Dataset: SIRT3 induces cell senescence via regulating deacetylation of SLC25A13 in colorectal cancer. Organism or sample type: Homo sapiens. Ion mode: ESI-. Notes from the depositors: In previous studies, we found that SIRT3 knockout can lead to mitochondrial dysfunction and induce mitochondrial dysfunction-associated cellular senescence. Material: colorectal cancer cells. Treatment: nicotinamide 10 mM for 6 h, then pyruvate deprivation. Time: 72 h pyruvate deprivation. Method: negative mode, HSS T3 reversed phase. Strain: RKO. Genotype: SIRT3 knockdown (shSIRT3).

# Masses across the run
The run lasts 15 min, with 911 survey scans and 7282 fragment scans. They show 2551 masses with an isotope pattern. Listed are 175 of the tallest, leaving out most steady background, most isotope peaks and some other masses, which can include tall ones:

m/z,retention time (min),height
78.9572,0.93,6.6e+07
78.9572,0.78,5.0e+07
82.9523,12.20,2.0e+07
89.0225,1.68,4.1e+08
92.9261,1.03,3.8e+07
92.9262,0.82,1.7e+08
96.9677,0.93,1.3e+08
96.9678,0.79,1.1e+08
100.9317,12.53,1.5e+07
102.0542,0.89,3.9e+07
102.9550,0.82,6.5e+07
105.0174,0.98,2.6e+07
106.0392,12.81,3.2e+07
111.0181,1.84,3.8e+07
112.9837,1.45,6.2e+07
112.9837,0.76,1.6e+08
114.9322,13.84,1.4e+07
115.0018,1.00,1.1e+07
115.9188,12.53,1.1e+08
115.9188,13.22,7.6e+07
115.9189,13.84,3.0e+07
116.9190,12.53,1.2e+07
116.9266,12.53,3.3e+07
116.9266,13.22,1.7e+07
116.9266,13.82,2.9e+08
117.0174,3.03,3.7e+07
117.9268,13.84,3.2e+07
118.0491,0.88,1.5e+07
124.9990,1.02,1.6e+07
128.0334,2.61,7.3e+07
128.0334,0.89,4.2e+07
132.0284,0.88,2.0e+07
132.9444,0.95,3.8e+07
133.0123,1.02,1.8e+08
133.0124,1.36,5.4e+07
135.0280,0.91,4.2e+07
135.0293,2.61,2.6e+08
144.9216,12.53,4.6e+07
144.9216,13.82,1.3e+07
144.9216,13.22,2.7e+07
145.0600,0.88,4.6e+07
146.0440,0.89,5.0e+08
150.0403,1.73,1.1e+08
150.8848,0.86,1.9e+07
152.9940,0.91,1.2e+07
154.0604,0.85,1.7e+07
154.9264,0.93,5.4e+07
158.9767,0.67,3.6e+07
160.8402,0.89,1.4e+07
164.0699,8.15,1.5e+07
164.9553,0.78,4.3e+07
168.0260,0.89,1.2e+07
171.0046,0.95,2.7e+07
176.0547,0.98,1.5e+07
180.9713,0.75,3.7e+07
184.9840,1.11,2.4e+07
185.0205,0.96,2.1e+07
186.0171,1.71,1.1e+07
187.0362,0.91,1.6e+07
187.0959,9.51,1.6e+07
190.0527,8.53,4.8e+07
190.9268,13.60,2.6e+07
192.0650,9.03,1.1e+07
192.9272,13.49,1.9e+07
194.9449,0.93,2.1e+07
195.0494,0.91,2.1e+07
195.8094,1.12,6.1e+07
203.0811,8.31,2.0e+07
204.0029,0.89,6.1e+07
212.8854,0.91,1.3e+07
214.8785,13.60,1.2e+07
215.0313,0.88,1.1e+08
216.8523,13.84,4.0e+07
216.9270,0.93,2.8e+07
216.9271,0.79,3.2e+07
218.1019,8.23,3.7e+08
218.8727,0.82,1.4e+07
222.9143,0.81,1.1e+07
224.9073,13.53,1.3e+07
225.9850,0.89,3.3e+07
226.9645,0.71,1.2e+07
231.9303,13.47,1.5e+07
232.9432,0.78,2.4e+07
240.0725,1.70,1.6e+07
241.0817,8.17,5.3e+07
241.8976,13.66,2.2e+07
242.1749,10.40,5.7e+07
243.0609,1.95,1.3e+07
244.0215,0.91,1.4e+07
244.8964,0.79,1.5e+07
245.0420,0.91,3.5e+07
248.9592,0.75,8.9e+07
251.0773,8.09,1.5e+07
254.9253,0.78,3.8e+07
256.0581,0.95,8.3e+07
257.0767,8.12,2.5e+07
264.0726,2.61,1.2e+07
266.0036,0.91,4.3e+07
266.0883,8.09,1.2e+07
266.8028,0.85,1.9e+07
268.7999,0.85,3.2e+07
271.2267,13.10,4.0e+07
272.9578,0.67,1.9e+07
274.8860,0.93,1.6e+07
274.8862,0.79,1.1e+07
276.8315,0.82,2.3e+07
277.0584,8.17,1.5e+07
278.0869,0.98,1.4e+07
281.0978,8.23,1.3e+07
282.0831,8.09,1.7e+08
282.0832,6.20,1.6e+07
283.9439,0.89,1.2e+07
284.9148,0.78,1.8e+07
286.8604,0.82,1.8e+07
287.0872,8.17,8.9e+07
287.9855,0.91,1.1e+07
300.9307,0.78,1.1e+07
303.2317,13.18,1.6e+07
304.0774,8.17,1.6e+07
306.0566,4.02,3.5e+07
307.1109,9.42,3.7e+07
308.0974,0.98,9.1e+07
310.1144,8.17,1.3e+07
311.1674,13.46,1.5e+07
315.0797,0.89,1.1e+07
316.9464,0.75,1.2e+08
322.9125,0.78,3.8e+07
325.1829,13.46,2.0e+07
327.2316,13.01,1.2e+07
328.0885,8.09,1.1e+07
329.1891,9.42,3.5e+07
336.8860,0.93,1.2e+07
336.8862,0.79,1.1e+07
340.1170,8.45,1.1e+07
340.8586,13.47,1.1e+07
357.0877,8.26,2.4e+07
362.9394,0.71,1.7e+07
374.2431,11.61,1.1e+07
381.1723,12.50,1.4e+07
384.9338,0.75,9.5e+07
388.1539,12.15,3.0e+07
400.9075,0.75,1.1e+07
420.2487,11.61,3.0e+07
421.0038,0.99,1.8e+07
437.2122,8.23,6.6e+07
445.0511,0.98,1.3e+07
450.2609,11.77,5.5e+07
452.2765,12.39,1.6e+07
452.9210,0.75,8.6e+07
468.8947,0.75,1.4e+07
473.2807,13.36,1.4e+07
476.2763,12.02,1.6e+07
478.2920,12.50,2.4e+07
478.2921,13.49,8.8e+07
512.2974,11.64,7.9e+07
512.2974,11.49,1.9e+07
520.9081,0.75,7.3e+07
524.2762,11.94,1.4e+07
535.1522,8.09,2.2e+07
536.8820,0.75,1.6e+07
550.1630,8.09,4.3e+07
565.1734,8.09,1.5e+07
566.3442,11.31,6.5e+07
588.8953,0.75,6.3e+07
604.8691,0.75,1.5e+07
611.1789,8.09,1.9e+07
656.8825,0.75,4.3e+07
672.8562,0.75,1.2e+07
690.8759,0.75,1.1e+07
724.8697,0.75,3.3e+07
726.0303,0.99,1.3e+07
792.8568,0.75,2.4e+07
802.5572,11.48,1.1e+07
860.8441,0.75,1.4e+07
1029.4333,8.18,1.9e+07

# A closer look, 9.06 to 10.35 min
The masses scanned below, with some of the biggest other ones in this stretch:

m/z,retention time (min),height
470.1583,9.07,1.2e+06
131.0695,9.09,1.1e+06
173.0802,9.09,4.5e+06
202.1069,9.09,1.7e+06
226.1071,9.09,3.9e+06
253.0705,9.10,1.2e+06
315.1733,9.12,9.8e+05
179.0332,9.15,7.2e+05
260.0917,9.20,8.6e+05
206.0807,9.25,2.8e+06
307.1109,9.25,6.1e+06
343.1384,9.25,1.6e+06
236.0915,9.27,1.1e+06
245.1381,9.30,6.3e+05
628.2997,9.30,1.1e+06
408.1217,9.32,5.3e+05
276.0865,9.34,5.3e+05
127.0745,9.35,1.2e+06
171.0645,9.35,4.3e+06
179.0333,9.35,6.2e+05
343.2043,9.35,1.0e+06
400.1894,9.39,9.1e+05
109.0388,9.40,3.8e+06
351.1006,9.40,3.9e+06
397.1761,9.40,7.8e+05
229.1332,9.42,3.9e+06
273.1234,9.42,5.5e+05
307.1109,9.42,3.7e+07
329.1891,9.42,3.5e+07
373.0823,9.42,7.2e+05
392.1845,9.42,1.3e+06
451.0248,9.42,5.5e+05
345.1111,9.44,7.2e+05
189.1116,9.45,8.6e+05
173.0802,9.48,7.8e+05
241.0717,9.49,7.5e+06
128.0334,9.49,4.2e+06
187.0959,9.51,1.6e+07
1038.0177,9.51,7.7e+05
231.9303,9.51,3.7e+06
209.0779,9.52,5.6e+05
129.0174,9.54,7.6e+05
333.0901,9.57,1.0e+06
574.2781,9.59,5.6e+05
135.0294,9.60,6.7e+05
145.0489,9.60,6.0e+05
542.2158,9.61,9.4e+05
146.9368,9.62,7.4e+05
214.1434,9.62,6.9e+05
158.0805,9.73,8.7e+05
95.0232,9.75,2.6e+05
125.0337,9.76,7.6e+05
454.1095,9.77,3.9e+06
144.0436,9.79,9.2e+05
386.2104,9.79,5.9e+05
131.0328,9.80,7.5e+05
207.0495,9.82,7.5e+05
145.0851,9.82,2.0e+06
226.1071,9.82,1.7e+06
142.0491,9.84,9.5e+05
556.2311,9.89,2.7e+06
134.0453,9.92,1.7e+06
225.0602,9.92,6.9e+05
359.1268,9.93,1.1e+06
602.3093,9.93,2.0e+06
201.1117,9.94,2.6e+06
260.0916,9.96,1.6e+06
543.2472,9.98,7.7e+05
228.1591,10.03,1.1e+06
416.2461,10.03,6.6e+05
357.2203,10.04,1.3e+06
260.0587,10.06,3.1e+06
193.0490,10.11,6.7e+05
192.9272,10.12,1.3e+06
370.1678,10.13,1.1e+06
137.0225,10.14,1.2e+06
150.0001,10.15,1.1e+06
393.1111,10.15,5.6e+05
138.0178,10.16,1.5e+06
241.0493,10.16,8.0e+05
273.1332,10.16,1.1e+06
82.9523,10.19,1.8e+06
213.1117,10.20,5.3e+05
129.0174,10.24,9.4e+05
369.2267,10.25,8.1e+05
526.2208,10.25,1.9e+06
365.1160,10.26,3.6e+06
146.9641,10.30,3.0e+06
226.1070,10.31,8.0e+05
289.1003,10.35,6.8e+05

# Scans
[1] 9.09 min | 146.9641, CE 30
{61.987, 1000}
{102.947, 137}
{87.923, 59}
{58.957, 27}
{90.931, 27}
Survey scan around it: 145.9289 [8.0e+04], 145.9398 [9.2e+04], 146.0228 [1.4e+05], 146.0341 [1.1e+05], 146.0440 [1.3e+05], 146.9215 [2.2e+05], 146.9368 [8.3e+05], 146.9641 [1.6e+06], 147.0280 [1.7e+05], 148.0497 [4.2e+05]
Likely inorganic or metal-containing ion. This scan alone may not settle the call. Estimated probability 0.78.

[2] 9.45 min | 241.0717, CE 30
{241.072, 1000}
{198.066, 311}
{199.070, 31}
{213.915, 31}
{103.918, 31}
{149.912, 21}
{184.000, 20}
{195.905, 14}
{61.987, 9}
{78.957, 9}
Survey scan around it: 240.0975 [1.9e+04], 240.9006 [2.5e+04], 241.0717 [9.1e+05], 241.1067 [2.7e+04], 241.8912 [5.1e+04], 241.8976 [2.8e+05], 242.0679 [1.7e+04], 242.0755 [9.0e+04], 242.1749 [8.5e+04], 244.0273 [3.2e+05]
Tentatively lumichrome, Cc1cc2nc3[nH]c(=O)[nH]c(=O)c3nc2cc1C (C12H10N4O2, [M-H]-). Estimated probability 0.60.
Fragment ions: 241.072 C12H9N4O2- (precursor) | 198.066 C11H8N3O- (loss of HNCO)
Chance of each structure for C12H10N4O2 [M-H]-: lumichrome, Cc1cc2nc3[nH]c(=O)[nH]c(=O)c3nc2cc1C 0.60 | not listed 0.40

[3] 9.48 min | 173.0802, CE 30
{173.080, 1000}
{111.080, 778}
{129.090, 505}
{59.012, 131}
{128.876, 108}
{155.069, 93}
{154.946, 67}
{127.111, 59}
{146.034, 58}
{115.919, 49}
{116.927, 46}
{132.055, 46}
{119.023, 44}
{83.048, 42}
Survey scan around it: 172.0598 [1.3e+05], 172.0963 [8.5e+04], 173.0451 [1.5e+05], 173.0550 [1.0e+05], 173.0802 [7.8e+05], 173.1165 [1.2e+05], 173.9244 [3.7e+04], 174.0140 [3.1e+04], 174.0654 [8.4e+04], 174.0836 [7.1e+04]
The ion is C8H13O4-.

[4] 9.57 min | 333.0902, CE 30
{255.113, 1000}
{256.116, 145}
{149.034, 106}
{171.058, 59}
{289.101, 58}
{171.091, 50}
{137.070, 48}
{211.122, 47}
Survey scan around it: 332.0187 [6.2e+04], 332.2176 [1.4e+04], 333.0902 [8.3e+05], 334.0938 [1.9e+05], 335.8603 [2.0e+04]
Likely formula C16H18N2O4S ([M-H]-, ion C16H17N2O4S-). This scan alone may not settle the call. Estimated probability 0.92.
Fragment ions: 255.113 C15H15N2O2- (loss of CH2O2S) | 211.122 C14H15N2- (loss of C2H2O4S) | 171.058 C7H11N2OS- (loss of C9H6O3) | 149.034 C7H5N2O2- (loss of C9H12O2S)
Chance of each structure for C16H18N2O4S [M-H]-: benzylpenicillenic acid, CC(C)(S)C(NC=C1N=C(Cc2ccccc2)OC1=O)C(=O)O 0.32 | Penicillin G, CC1(C)SC2C(NC(=O)Cc3ccccc3)C(=O)N2C1C(=O)O 0.17 | benzylpenillic acid, CC1(C)SC2C(C(=O)O)N=C(Cc3ccccc3)N2C1C(=O)O 0.06 | CC1(C)SC(C2N=C(Cc3ccccc3)OC2=O)NC1C(=O)O 0.04 | not listed 0.41

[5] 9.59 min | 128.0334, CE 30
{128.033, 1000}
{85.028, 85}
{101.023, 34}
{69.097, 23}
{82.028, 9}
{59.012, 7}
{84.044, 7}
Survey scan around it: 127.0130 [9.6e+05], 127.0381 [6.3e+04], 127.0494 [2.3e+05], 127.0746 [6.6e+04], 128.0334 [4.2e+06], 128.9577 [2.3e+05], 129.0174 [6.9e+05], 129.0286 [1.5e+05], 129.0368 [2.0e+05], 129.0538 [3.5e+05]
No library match. Formula: undetermined. Precursor loses HCN to 101.023, HNCO to 85.028, CH2O2 to 82.028.

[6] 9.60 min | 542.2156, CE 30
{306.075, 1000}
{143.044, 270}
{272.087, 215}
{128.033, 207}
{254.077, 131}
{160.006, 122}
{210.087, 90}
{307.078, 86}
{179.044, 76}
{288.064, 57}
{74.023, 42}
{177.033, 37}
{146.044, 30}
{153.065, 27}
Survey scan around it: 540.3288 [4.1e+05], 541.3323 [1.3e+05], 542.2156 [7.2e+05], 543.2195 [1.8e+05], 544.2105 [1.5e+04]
Ion formula probably C24H36N3O9S-. Estimated probability 0.72. Class: Carboxylic acids and derivatives.
Fragment ions: 306.075 C10H16N3O6S- | 272.087 C10H14N3O6- | 254.077 C10H12N3O5- | 210.087 C9H12N3O3- | 179.044 C8H7N2O3- | 160.006 C5H6NO3S-

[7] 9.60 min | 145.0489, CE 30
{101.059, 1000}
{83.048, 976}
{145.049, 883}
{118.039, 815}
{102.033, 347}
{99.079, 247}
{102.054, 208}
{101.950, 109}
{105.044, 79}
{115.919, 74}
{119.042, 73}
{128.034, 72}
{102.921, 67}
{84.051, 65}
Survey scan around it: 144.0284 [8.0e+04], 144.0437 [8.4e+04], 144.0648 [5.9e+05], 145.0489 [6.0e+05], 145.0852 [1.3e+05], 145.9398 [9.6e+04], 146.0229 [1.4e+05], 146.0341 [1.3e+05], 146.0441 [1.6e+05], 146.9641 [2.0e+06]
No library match. Formula: undetermined. Precursor loses HCN to 118.039, CO2 to 101.059.

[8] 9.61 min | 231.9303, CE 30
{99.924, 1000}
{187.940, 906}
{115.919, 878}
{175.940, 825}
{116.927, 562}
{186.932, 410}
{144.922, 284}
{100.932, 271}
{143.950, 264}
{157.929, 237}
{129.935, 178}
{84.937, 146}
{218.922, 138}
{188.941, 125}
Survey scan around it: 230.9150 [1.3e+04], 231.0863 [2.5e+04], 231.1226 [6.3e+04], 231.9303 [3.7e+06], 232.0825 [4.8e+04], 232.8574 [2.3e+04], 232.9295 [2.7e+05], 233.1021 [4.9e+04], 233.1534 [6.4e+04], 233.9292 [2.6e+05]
Likely inorganic or metal-containing ion. Estimated probability 0.80.

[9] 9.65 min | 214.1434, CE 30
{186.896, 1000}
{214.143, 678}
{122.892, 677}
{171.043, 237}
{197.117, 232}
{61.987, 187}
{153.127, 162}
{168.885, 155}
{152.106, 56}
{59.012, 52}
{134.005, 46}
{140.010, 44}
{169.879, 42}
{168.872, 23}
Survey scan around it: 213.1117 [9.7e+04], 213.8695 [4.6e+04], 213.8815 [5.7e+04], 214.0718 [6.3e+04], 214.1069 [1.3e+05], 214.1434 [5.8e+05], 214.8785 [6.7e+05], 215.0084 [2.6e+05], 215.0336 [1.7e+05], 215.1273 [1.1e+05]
Ion formula probably C11H20NO3-. Some main peaks are unassigned, so the spectrum may be mixed. The spectrum may be mixed.

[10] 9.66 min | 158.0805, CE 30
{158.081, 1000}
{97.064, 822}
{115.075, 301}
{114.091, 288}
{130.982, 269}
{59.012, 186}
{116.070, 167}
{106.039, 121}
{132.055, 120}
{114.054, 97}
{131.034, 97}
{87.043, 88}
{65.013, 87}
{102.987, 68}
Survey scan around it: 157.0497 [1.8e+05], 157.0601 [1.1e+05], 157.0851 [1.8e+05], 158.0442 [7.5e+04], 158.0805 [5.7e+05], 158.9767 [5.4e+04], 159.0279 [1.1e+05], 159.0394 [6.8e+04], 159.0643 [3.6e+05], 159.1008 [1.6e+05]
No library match. Formula: undetermined. Precursor loses C2H2O to 116.070, HNCO to 115.075, CO2 to 114.091.

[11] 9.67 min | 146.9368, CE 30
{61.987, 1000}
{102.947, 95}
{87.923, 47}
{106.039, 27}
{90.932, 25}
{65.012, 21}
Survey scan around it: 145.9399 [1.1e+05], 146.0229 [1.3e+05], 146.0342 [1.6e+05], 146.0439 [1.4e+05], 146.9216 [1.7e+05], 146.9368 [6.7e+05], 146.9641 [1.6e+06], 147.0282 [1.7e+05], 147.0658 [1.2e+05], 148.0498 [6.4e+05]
Likely inorganic or metal-containing ion. Estimated probability 0.80. The spectrum may be mixed.

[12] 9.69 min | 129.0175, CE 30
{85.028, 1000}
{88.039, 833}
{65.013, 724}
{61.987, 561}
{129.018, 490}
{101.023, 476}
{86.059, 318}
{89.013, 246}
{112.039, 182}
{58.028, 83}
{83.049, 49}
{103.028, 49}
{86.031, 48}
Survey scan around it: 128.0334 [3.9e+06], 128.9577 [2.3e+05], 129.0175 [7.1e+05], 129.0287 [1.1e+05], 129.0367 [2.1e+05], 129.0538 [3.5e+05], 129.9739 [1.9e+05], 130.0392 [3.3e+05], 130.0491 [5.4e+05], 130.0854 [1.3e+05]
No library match. Formula: undetermined. Precursor loses CO to 101.023, CO2 to 85.028. The spectrum may be mixed.

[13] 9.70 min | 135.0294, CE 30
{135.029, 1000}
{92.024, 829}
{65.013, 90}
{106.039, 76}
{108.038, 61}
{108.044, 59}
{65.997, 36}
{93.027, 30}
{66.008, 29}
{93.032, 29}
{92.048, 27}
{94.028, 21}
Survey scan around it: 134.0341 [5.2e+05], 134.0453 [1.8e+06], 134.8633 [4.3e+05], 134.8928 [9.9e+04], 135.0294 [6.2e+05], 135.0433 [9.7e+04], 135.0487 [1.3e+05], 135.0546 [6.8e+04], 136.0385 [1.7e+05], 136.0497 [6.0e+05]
The ion is C4H7O5-. Possibly formed in the source. The spectrum may be mixed.

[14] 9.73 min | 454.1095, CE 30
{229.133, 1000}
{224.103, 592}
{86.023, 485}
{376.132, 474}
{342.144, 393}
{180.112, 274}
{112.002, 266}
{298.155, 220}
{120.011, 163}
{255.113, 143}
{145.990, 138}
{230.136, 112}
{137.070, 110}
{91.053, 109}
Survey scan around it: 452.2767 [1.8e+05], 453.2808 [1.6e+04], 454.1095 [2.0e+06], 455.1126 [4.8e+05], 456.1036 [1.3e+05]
Ion formula probably C19H24N3O6S2-. Estimated probability 0.59.
Fragment ions: 376.132 C18H22N3O4S- (loss of CH2O2S) | 342.144 C18H20N3O4- (loss of CH4O2S2) | 298.155 C17H20N3O2- (loss of C2H4O4S2) | 255.113 C15H15N2O2- (loss of C4H9NO4S2) | 229.133 C14H17N2O- | 224.103 C10H14N3O3- | 180.112 C9H14N3O- | 137.070 C7H9N2O-

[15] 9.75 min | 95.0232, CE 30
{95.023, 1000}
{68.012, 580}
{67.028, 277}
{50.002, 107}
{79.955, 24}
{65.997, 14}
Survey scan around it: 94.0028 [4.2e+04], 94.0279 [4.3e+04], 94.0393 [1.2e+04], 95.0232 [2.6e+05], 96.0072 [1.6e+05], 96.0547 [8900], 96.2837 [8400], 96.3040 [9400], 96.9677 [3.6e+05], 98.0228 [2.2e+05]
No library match. Formula: undetermined. Precursor loses HCN to 68.012, CO to 67.028, CH3NO to 50.002.

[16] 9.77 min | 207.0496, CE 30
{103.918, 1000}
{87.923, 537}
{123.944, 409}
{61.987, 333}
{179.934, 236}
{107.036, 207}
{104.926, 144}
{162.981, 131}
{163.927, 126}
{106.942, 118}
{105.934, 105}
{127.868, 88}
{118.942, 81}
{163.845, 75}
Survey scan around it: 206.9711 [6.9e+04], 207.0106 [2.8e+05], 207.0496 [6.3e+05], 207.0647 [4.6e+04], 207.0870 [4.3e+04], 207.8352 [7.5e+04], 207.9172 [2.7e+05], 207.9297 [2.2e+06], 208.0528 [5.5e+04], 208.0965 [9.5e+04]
Likely inorganic or metal-containing ion. Estimated probability 0.80.

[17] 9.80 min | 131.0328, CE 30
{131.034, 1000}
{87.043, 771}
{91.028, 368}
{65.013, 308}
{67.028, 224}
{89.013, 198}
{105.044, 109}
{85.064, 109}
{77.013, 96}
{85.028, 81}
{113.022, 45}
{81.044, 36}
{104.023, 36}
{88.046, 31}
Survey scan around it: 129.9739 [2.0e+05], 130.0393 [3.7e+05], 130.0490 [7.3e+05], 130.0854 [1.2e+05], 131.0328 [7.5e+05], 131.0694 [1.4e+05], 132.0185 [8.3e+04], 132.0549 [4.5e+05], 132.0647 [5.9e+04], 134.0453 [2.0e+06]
The ion is C5H7O4-.

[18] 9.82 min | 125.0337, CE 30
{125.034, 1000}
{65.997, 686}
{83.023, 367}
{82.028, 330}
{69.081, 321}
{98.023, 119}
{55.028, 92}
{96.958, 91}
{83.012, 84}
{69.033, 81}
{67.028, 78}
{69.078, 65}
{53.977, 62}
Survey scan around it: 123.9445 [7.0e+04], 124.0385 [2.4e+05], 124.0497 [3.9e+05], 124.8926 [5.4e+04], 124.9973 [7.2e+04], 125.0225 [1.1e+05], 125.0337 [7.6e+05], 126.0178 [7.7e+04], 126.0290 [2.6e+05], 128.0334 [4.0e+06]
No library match. Formula: undetermined. Precursor loses HCN to 98.023, C2H2O to 83.023, HNCO to 82.028.

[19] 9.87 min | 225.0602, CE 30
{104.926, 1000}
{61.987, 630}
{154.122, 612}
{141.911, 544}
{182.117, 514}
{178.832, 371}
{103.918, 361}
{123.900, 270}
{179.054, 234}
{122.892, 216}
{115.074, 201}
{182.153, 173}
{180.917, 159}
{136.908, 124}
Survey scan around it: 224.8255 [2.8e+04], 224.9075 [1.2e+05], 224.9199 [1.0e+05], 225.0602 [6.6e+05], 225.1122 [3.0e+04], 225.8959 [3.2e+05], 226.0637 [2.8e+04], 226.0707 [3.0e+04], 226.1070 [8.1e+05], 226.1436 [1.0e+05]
Likely inorganic or metal-containing ion. This scan alone may not settle the call. Estimated probability 0.78.

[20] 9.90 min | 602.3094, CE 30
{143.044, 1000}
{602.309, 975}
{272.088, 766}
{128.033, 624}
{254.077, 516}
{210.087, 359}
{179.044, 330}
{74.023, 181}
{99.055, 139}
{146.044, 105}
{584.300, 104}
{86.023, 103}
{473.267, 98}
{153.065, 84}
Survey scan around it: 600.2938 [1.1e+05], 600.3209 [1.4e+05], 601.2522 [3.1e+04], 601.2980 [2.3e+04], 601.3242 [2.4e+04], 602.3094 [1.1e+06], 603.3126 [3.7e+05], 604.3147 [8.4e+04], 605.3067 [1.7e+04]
Likely formula C28H49N3O9S ([M-H]-, ion C28H48N3O9S-).

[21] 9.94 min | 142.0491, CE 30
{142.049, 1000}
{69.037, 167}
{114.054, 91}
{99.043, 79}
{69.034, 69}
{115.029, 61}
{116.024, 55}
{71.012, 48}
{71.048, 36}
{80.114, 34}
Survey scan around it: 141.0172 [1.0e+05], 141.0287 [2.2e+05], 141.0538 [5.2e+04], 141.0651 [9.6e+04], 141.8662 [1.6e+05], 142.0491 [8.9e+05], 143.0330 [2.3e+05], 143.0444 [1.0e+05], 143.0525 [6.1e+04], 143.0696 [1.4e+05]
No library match. Formula: undetermined. Precursor loses CO to 114.054, HNCO to 99.043.

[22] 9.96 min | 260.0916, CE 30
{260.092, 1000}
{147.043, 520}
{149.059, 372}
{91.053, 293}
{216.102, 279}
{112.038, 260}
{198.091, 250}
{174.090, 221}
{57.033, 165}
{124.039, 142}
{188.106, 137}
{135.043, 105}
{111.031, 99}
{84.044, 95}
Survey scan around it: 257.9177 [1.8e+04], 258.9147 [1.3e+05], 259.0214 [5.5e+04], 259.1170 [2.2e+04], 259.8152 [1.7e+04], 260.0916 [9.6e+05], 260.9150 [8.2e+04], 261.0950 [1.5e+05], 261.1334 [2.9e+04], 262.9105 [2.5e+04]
Ion formula probably C14H14NO4-. Estimated probability 0.69.
Fragment ions: 260.092 C14H14NO4- (precursor) | 216.102 C13H14NO2- (loss of CO2) | 198.091 C13H12NO- (loss of CH2O3) | 188.106 C12H14NO- (loss of C2O3) | 149.059 C9H9O2- (loss of C5H5NO2) | 147.043 C9H7O2- (loss of C5H7NO2) | 135.043 C8H7O2- (loss of C6H7NO2)

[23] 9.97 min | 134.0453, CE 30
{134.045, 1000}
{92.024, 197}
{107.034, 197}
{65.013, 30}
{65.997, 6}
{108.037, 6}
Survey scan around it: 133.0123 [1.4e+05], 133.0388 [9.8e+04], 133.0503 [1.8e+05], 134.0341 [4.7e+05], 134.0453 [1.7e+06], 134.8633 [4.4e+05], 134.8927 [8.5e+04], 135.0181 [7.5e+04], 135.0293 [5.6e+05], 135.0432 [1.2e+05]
The ion is C4H8NO4-. Possibly formed in the source.

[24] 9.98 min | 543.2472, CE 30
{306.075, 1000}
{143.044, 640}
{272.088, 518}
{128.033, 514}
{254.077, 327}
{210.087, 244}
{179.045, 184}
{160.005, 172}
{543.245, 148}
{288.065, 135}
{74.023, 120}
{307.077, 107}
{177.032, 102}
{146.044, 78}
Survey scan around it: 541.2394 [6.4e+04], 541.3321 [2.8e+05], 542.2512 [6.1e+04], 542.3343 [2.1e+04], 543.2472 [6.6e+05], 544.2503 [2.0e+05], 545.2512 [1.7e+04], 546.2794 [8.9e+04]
Likely formula C24H40N4O8S ([M-H]-, ion C24H39N4O8S-). Estimated probability 0.84. Class: Carboxylic acids and derivatives.
Fragment ions: 543.245 C24H39N4O8S- (precursor) | 306.075 C10H16N3O6S- | 272.088 C10H14N3O6- | 254.077 C10H12N3O5- | 210.087 C9H12N3O3- | 179.045 C8H7N2O3- | 143.044 C5H7N2O3-

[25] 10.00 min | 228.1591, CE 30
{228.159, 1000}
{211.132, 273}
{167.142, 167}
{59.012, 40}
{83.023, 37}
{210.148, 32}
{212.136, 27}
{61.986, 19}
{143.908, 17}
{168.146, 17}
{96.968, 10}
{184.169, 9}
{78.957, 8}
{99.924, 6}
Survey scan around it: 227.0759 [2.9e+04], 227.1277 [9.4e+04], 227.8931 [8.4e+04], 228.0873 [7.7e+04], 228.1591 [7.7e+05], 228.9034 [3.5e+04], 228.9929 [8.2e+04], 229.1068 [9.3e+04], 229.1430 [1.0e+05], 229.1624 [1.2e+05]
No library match. Formula: undetermined. Precursor loses NH3 to 211.132, H2O to 210.148.

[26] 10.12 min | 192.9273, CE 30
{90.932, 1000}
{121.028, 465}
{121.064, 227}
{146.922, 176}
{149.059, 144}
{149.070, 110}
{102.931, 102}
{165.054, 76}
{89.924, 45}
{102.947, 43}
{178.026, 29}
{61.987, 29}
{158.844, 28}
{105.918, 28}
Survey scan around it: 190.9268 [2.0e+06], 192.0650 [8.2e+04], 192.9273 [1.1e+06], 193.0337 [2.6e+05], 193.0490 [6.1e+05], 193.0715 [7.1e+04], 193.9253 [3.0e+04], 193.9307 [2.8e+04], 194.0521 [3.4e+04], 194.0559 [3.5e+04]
Likely inorganic or metal-containing ion. Estimated probability 0.80.

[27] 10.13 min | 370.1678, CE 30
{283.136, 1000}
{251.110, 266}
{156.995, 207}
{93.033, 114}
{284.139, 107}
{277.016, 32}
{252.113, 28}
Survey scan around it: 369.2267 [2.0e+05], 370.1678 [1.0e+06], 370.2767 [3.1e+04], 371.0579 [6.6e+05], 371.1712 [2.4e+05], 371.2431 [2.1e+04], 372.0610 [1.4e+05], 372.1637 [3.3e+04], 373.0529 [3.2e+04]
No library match. Tentative formulas, best first: C18H28NO5S-, score 0.66. The first would be C18H29NO5S as [M-H]-. Under C18H28NO5S-: assigned product ions: 283.136 C15H23O3S-, 251.110 C14H19O2S-, 156.995 C6H5O3S-.

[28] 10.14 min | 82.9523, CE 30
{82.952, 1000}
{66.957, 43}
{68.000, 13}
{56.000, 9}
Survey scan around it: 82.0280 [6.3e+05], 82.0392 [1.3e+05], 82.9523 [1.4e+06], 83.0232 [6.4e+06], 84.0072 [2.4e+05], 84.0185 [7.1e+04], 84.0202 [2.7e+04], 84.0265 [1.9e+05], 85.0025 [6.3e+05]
Likely inorganic or metal-containing ion. This scan alone may not settle the call. Estimated probability 0.78. The spectrum may be mixed.

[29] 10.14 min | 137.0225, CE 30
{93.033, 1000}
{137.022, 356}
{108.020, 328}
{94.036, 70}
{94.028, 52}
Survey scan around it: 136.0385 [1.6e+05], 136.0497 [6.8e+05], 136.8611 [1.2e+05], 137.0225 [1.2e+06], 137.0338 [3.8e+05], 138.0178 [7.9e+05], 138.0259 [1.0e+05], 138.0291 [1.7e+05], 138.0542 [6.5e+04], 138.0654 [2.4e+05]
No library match. Formula: undetermined. Precursor loses CO2 to 93.033.

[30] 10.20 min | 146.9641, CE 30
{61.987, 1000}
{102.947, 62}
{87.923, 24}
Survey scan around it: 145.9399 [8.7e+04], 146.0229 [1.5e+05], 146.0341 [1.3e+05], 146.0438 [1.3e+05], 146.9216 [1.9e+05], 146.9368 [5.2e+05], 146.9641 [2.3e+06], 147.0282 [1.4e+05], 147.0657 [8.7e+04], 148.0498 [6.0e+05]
Likely inorganic or metal-containing ion. This scan alone may not settle the call. Estimated probability 0.78.

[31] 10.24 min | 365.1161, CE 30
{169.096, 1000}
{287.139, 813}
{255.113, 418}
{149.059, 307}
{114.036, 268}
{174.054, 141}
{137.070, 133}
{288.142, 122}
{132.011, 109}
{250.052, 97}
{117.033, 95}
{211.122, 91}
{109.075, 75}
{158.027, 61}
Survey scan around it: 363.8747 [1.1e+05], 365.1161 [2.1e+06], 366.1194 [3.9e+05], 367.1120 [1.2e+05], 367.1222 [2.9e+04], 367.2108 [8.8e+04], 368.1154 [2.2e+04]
Tentatively COC(=O)C(NC(=O)Cc1ccccc1)C1NC(C(=O)O)C(C)(C)S1 (C17H22N2O5S, [M-H]-). Estimated probability 0.52. Class: Carboxylic acids and derivatives.
Fragment ions: 287.139 C16H19N2O3- (loss of CH2O2S) | 255.113 C15H15N2O2- (loss of C2H6O3S) | 250.052 C12H12NO3S- (loss of C5H9NO2) | 211.122 C14H15N2- (loss of C3H6O5S) | 174.054 C10H8NO2- (loss of C7H13NO3S) | 169.096 C8H13N2O2- (loss of C9H8O3S) | 158.027 C6H8NO2S- | 149.059 C9H9O2- | 132.011 C4H6NO2S- | 109.075 C6H9N2-
Chance of each structure for C17H22N2O5S [M-H]-: COC(=O)C(NC(=O)Cc1ccccc1)C1NC(C(=O)O)C(C)(C)S1 0.52 | COC(=O)C(=CNC(C(=O)O)C(C)(C)S)NC(=O)Cc1ccccc1 0.06 | not listed 0.42

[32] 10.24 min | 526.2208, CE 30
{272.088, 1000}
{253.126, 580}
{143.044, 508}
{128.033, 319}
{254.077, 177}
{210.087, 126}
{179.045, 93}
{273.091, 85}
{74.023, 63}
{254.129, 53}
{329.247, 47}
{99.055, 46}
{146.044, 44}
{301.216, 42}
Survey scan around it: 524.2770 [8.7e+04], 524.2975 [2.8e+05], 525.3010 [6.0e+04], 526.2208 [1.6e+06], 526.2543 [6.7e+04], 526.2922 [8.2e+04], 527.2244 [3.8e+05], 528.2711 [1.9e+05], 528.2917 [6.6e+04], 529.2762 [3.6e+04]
Ion formula probably C24H36N3O8S-. Estimated probability 0.88. Class: Carboxylic acids and derivatives.
Fragment ions: 329.247 C22H33O2- (loss of C2H3N3O6S) | 301.216 C20H29O2- | 272.088 C10H14N3O6- | 254.077 C10H12N3O5- | 253.126 C14H21O2S- | 210.087 C9H12N3O3- | 179.045 C8H7N2O3- | 146.044 C5H8NO4- | 143.044 C5H7N2O3-

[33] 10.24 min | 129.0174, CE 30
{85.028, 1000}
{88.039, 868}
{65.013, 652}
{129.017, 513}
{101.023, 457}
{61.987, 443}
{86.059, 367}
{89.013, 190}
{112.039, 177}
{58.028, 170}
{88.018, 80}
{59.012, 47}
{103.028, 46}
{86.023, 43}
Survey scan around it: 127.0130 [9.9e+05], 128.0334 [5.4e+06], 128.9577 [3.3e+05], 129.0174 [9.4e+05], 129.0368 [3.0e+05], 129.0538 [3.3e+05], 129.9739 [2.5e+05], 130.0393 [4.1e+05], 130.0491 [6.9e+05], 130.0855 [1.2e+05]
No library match. Formula: undetermined. Precursor loses CO to 101.023, CO2 to 85.028. The spectrum may be mixed.

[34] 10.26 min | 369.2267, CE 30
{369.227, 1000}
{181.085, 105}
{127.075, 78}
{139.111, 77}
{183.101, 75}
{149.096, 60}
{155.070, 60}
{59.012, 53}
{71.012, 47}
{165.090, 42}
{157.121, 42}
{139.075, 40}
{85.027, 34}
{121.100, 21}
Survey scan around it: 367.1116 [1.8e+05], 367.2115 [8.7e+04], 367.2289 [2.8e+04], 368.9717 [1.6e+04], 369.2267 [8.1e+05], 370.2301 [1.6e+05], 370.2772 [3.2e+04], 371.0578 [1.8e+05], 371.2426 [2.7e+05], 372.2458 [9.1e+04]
Likely formula C20H34O6 ([M-H]-, ion C20H33O6-).

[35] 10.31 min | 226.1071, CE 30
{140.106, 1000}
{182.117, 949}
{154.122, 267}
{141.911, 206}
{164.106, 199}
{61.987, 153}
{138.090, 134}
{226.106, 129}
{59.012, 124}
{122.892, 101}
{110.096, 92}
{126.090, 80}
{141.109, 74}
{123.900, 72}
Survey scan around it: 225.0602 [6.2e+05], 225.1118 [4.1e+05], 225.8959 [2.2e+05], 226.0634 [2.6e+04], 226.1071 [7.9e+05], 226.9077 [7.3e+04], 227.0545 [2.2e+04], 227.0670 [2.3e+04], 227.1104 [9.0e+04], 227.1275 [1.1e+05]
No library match. Formula: undetermined. Precursor loses CO2 to 182.117, C3H2O3 to 140.106.

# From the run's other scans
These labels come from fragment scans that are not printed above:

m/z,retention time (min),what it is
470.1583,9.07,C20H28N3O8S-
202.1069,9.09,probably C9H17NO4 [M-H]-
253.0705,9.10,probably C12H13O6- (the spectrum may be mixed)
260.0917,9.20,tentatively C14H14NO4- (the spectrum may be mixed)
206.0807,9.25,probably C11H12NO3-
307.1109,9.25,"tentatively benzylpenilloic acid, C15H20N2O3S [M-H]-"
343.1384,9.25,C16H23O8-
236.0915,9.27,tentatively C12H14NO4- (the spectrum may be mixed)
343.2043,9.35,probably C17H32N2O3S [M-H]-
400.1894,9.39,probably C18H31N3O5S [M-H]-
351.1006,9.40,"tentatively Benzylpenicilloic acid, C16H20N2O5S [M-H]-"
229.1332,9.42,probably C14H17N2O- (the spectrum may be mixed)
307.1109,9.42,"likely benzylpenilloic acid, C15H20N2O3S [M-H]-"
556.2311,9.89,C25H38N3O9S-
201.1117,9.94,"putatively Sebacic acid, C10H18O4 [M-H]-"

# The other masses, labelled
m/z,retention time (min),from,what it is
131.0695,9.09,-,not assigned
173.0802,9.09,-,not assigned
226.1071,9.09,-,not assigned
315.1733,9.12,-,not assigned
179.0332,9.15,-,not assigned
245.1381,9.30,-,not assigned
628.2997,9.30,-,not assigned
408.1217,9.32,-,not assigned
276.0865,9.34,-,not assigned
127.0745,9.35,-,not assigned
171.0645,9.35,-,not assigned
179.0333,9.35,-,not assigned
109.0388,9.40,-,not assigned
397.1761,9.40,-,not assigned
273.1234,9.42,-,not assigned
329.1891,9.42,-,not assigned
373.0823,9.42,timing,probably [M+Na-2H]- of the molecule that gives 351.1006 (tentatively Benzylpenicilloic acid)
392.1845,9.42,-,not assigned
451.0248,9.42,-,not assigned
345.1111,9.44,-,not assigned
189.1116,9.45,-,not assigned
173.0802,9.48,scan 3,probably C8H13O4-
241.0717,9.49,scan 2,"tentatively lumichrome, C12H10N4O2 [M-H]-"
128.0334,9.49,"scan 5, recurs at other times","not assigned (perhaps background, or a peak's tail)"
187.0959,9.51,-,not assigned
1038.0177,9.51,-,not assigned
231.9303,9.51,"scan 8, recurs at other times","probably an inorganic or metal-containing ion (perhaps background, or a peak's tail)"
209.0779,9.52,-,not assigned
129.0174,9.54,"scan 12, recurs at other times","not assigned (perhaps background, or a peak's tail)"
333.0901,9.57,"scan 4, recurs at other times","probably C16H18N2O4S [M-H]- (perhaps background, or a peak's tail)"
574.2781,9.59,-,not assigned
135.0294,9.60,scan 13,probably C4H7O5- (the spectrum may be mixed)
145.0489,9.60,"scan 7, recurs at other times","not assigned (perhaps background, or a peak's tail)"
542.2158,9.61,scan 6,tentatively C24H36N3O9S-
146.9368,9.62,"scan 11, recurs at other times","probably an inorganic or metal-containing ion (perhaps background, or a peak's tail)"
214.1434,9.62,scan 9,tentatively C11H20NO3- (the spectrum may be mixed)
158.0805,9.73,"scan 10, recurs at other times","not assigned (perhaps background, or a peak's tail)"
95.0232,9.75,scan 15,not assigned
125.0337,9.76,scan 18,not assigned
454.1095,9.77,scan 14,tentatively C19H24N3O6S2-
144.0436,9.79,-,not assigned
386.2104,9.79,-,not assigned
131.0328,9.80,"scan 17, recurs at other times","probably C5H7O4- (perhaps background, or a peak's tail)"
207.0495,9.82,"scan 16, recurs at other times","probably an inorganic or metal-containing ion (perhaps background, or a peak's tail)"
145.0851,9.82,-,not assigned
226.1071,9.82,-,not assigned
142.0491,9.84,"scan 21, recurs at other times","not assigned (perhaps background, or a peak's tail)"
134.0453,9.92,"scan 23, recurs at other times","probably C4H8NO4- (perhaps background, or a peak's tail)"
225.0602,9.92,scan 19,probably an inorganic or metal-containing ion
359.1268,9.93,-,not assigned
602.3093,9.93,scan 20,probably C28H49N3O9S [M-H]-
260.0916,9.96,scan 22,tentatively C14H14NO4-
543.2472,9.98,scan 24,probably C24H40N4O8S [M-H]-
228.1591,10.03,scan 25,not assigned
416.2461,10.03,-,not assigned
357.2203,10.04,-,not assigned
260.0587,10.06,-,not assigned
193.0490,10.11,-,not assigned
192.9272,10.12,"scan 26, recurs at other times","probably an inorganic or metal-containing ion (perhaps background, or a peak's tail)"
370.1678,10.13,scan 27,not assigned
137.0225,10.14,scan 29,not assigned
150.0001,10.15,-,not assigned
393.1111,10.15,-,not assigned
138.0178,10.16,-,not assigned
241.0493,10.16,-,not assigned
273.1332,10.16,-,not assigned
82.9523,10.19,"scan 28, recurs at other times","probably an inorganic or metal-containing ion (perhaps background, or a peak's tail)"
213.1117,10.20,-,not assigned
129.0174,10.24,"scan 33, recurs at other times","not assigned (perhaps background, or a peak's tail)"
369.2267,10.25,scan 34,probably C20H34O6 [M-H]-
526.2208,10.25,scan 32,tentatively C24H36N3O8S-
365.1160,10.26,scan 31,"tentatively COC(=O)C(NC(=O)Cc1ccccc1)C1NC(C(=O)O)C(C)(C)S1, C17H22N2O5S [M-H]-"
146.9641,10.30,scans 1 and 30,probably an inorganic or metal-containing ion
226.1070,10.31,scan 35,not assigned
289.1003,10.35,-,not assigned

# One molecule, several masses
- At 9.40 min, 2 masses probably come from one molecule, tentatively Benzylpenicilloic acid (C16H20N2O5S): 351.1006 [M-H]- and 373.0823 [M+Na-2H]-.